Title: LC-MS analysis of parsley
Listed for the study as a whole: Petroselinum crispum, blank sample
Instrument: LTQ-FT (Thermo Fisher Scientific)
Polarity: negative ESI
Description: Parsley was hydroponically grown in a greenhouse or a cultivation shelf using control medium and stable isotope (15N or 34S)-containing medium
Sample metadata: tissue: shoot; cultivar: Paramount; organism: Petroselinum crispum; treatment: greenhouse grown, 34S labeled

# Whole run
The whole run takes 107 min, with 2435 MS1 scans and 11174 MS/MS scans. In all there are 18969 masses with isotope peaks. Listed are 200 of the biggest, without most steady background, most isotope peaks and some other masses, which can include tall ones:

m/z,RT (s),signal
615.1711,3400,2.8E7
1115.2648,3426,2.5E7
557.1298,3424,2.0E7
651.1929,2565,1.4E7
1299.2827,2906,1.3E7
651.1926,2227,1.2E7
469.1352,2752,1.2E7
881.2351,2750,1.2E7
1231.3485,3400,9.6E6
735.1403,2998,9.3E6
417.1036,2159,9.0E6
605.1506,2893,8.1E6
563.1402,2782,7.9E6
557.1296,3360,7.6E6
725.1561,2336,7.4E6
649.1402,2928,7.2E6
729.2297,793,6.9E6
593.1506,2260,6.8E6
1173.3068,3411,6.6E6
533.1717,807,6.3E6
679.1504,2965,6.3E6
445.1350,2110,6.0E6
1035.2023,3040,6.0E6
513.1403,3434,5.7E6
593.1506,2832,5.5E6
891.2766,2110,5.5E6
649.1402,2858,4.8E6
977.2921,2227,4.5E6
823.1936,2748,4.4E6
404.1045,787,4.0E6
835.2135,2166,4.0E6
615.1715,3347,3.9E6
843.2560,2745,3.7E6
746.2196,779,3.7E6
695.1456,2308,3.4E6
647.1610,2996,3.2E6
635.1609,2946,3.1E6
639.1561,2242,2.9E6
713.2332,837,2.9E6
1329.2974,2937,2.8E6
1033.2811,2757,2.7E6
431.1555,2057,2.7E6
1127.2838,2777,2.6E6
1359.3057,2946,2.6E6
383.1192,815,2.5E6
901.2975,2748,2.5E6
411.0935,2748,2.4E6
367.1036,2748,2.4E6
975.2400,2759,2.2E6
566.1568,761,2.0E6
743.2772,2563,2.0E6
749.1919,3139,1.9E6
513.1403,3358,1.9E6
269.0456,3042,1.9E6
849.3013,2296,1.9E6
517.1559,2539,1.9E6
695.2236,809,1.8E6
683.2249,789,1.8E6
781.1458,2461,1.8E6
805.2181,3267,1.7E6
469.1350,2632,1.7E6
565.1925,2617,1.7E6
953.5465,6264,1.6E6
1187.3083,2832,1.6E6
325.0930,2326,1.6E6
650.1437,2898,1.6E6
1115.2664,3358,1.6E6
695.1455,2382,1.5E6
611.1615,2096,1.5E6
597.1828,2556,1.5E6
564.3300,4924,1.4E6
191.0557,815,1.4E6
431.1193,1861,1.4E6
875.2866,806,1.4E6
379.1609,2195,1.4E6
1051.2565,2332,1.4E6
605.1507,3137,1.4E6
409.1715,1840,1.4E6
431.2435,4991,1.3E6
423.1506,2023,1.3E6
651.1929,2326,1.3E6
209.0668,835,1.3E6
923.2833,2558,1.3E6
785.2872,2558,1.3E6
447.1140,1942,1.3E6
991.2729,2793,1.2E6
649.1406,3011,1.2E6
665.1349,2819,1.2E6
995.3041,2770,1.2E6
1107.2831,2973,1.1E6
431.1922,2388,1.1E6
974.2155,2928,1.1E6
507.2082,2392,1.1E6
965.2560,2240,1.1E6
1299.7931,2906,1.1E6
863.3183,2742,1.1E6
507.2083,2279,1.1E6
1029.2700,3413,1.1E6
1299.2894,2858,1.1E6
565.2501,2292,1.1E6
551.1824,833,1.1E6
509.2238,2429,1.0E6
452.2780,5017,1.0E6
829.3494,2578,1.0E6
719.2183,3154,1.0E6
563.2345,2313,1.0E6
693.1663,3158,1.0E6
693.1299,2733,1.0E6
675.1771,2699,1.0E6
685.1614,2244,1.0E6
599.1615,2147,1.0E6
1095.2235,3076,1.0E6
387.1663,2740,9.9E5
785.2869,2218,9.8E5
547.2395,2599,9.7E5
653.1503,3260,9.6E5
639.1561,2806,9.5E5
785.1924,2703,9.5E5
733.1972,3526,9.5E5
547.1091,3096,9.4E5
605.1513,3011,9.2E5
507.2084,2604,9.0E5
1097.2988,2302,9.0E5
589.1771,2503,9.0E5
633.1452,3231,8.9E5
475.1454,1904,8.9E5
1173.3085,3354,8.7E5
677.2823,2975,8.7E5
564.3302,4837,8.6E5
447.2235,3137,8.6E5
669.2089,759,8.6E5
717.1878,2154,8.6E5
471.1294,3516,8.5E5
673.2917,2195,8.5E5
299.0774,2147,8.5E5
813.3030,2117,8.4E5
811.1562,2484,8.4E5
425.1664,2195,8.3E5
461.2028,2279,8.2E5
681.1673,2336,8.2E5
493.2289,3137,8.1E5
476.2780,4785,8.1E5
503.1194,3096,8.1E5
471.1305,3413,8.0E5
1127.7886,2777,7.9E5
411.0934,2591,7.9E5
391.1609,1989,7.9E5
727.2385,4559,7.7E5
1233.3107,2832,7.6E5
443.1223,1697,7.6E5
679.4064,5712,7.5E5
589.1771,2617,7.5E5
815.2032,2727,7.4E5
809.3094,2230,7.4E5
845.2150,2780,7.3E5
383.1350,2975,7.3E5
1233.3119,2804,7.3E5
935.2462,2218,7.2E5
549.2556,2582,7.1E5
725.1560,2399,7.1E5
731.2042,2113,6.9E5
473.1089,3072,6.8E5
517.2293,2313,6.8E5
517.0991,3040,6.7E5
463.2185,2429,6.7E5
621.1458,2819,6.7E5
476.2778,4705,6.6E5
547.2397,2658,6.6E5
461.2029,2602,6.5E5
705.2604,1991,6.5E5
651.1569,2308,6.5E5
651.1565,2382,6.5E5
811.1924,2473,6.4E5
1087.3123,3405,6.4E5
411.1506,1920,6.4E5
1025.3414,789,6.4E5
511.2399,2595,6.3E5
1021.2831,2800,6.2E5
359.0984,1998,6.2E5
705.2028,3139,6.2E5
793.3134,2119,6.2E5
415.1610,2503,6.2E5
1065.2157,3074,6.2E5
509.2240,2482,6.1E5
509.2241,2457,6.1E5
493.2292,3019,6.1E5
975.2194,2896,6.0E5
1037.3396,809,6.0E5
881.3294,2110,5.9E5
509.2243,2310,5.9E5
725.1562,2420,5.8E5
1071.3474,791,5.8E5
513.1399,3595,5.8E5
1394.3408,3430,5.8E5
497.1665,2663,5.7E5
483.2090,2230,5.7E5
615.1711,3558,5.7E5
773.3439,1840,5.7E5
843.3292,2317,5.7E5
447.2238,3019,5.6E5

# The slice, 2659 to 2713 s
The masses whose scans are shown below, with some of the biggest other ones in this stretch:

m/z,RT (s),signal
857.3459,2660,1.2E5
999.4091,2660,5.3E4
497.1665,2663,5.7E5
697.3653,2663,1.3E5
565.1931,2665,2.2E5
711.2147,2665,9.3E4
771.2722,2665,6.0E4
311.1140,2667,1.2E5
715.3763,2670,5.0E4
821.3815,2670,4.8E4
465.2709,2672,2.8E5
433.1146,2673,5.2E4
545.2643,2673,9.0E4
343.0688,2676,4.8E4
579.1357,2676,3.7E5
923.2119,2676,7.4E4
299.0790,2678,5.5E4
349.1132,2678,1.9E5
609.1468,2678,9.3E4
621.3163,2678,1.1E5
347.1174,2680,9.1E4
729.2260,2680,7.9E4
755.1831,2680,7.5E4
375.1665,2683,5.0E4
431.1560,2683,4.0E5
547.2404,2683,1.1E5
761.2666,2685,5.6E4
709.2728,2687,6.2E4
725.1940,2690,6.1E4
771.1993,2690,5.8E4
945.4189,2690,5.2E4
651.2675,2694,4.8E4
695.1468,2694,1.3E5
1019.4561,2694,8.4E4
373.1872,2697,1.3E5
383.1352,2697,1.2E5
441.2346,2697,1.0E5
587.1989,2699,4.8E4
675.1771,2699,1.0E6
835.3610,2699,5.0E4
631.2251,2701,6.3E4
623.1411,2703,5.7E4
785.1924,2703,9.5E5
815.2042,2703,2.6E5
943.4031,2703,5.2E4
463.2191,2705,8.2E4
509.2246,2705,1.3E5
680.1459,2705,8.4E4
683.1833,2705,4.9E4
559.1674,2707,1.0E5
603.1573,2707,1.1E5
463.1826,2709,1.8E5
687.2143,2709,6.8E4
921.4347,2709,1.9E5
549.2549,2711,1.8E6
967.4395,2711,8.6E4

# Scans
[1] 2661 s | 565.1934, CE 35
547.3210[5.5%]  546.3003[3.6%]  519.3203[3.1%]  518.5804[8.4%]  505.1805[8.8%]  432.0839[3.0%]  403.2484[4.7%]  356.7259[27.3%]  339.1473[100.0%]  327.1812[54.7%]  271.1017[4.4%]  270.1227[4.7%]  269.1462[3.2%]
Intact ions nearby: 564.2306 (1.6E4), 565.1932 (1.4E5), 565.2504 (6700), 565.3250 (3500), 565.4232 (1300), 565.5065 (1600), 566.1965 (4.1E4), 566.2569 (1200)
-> Tentative composition C27H33O13-. A better scan would help confirm this.

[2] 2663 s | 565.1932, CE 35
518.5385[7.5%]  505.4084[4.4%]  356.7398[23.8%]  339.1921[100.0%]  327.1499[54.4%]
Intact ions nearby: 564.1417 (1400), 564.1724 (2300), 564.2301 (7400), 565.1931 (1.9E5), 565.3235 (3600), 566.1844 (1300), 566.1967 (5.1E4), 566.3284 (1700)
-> Tentative composition C27H33O13-. A better scan would help confirm this. Much of the strong signal is not assigned to this ion.

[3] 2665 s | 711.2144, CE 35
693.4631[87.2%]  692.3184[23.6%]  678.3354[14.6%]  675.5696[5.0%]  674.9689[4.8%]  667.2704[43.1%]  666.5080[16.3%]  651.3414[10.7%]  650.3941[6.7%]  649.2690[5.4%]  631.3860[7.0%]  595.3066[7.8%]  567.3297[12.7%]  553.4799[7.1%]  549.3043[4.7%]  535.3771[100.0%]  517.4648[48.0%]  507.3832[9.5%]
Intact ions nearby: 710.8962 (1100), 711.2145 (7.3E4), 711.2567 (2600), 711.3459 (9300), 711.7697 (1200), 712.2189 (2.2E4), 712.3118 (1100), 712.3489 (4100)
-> Tentative composition C32H39O18-. Much of the strong signal is not assigned to this ion.

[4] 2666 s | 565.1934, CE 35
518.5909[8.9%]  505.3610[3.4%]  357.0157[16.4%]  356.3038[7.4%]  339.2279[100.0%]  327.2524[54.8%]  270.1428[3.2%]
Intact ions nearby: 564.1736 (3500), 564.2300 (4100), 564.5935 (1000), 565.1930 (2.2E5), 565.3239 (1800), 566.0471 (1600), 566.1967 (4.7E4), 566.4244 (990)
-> Tentative composition C27H33O13-. A better scan would help confirm this. Much of the strong signal is not assigned to this ion.

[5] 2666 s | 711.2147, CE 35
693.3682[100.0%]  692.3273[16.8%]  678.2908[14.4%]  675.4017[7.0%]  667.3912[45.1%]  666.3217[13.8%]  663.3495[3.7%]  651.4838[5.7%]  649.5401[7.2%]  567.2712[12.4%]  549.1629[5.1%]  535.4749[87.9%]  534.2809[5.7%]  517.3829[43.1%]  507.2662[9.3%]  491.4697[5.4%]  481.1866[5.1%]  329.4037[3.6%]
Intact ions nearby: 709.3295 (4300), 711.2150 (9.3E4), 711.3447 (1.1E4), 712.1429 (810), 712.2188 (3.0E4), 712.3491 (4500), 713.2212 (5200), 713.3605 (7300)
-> Tentative composition C32H39O18-. Much of the strong signal is not assigned to this ion.

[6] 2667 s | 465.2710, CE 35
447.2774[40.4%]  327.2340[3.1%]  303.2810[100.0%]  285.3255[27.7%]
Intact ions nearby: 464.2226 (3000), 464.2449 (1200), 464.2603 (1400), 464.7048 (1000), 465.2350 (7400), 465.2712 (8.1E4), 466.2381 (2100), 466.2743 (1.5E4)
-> Tentative composition C22H41O10-. A better scan would help confirm this. Much of the strong signal is not assigned to this ion.

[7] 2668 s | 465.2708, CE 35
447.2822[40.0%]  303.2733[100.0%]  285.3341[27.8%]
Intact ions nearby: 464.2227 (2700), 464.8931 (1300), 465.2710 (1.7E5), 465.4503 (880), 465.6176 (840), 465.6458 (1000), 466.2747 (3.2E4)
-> Tentative composition C22H41O10-. A better scan would help confirm this.

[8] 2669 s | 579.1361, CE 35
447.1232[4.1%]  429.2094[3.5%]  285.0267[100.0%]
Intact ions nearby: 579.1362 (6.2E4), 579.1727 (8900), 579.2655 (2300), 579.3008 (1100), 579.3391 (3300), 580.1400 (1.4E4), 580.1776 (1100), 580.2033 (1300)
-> Tentative composition C26H27O15-. A better scan would help confirm this.

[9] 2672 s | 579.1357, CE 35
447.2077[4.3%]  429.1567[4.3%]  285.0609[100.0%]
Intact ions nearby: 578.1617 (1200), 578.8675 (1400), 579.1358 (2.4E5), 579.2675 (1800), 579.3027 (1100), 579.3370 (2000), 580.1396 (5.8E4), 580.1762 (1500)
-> Tentative composition C26H27O15-.
Annotated peaks: 285.0609: C12H13O8-; 429.1567: C23H25O8-

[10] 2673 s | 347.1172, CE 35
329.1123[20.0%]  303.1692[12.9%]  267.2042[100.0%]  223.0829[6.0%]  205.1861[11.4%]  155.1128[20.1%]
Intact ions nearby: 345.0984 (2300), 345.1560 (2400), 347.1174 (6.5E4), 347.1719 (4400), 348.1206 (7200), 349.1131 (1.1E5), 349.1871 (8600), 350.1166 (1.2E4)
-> Composition C15H23O7S-; not identified further. A better scan would help confirm this. Much of the strong signal is not assigned to this ion.

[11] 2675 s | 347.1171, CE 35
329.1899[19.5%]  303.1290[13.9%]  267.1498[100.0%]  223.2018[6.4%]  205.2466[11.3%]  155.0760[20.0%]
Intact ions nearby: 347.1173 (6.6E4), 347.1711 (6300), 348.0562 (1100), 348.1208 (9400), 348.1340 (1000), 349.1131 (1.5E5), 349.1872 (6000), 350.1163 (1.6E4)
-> Composition C15H23O7S-; not identified further. A better scan would help confirm this. Much of the strong signal is not assigned to this ion.

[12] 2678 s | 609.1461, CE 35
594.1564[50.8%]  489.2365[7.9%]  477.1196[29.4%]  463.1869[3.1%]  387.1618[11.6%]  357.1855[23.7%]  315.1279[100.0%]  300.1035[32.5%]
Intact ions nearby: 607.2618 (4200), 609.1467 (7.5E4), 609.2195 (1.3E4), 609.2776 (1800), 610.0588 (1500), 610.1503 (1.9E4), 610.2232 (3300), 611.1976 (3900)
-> Tentative composition C27H29O16-. A better scan would help confirm this.

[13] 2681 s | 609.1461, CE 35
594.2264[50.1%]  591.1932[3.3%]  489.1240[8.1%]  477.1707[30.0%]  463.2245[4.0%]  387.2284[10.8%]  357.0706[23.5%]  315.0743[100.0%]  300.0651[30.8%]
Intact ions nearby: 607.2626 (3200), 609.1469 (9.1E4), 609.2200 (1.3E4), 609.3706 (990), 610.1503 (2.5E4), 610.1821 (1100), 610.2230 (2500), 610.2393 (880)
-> Tentative composition C27H29O16-. A better scan would help confirm this.

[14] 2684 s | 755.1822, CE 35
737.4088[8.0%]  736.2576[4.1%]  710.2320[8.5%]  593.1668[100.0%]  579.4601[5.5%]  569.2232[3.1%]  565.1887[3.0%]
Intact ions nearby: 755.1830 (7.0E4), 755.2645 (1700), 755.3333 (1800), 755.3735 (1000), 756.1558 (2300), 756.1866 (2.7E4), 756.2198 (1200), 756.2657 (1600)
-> Tentative composition C36H35O18-.
Annotated peaks: 593.1668: C31H29O12-

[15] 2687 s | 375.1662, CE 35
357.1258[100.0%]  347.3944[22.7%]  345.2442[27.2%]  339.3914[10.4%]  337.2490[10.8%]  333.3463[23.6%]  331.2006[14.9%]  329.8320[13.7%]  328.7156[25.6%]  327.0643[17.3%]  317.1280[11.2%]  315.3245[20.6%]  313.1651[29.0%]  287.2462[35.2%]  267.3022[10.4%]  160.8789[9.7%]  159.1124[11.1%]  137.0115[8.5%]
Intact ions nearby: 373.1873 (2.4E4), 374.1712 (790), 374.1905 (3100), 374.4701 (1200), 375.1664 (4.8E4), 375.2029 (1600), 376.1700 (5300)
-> Tentative composition C17H27O9-. Much of the strong signal is not assigned to this ion.

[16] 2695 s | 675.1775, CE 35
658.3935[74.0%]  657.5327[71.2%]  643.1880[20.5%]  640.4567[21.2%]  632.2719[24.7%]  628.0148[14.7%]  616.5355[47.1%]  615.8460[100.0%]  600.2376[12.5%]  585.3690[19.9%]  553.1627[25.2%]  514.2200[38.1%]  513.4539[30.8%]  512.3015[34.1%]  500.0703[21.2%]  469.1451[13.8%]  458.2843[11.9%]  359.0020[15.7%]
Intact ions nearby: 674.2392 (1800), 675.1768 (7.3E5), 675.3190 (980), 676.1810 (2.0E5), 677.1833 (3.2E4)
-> Tentative composition C28H35O19-. Much of the strong signal is not assigned to this ion.

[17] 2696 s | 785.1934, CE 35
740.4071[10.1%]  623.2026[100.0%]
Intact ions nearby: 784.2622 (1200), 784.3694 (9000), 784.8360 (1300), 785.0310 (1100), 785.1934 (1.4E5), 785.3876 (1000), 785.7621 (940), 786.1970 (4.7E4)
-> Composition C37H37O19-; not identified further. A better scan would help confirm this.

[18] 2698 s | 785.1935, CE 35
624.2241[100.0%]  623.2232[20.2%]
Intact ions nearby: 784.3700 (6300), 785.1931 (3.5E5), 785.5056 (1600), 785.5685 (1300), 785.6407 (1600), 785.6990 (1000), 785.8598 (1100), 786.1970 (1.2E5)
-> Composition C37H37O19-; not identified further. A better scan would help confirm this.

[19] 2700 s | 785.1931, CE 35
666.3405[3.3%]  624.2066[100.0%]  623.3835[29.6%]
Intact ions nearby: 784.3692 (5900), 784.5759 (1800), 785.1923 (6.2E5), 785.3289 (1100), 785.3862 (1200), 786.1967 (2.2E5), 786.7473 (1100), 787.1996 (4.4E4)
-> Composition C37H37O19-; not identified further. A better scan would help confirm this. Much of the strong signal is not assigned to this ion.

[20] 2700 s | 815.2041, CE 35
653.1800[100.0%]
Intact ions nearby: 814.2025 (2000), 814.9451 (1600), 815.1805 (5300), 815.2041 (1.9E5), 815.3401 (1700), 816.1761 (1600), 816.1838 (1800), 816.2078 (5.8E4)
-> Composition C38H39O20-; not identified further. A better scan would help confirm this. Much of the strong signal is not assigned to this ion.

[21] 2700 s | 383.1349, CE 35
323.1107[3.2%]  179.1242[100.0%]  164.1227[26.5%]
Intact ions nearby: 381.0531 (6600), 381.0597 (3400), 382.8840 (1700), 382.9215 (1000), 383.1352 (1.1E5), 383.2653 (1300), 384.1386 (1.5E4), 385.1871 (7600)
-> Ion C20H20FN4OS-; neutral C20H21FN4OS, RDBE 12; structure open.
Annotated peaks: 179.1242: C12H16F-

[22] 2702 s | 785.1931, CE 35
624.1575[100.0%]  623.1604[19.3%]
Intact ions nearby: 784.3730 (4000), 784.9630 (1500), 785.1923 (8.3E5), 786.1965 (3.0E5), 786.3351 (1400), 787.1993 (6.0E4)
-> Composition C37H37O19-; not identified further.

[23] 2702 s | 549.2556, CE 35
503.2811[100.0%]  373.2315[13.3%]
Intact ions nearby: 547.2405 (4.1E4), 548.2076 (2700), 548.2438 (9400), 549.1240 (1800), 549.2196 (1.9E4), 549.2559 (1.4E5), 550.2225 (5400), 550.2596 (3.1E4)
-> Tentative composition C25H41O13-. A better scan would help confirm this. Much of the strong signal is not assigned to this ion.

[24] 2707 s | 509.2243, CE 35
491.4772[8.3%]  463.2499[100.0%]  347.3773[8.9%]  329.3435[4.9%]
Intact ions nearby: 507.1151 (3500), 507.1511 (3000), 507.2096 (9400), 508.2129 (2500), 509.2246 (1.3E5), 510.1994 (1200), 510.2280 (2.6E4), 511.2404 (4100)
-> Ranked ion formulas (unconfirmed): C30H32F3N2S- 0.33.

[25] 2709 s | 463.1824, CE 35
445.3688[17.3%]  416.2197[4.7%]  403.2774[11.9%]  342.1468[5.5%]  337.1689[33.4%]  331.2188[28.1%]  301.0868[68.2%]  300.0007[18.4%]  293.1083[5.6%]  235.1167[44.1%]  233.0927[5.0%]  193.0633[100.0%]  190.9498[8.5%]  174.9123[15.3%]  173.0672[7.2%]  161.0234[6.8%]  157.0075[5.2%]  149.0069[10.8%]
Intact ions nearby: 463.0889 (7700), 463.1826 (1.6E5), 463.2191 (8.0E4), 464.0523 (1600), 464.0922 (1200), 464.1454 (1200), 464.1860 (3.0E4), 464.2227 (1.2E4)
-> Tentative composition C20H31O12-. A better scan would help confirm this. Much of the strong signal is not assigned to this ion.

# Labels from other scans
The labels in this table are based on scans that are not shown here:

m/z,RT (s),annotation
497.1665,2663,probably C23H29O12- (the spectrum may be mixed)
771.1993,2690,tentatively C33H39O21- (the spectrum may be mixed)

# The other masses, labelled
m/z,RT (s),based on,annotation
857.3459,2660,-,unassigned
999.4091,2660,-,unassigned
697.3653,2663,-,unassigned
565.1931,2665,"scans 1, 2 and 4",tentatively C27H33O13-
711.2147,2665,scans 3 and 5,tentatively C32H39O18- (the spectrum may be mixed)
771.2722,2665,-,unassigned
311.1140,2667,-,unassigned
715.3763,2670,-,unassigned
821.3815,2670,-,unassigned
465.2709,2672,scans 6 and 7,tentatively C22H41O10- (the spectrum may be mixed)
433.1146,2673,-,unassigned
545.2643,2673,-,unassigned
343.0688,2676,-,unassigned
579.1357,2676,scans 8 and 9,tentatively C26H27O15-
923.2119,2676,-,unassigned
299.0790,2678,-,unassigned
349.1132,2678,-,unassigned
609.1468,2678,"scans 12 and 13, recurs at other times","tentatively C27H29O16- (perhaps background, or a peak's tail)"
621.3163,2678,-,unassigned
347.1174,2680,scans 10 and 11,probably C15H23O7S- (the spectrum may be mixed)
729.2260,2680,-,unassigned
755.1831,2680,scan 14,tentatively C36H35O18-
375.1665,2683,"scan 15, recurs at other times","tentatively C17H27O9- (the spectrum may be mixed) (perhaps background, or a peak's tail)"
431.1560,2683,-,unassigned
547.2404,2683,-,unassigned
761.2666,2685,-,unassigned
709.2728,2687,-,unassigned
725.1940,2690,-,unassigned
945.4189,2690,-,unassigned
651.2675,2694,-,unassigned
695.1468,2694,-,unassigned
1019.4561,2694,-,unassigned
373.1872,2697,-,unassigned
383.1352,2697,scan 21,C20H20FN4OS-
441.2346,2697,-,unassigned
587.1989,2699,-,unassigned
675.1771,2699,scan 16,tentatively C28H35O19- (the spectrum may be mixed)
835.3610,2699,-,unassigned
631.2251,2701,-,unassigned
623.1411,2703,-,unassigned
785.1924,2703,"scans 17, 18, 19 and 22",probably C37H37O19-
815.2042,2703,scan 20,probably C38H39O20- (the spectrum may be mixed)
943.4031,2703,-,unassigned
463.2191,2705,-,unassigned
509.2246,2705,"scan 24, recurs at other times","unassigned (perhaps background, or a peak's tail)"
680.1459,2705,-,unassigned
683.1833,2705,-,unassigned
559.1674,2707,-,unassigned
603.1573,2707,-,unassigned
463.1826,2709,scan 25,tentatively C20H31O12- (the spectrum may be mixed)
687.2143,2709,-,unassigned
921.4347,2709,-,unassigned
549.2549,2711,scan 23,tentatively C25H41O13- (the spectrum may be mixed)
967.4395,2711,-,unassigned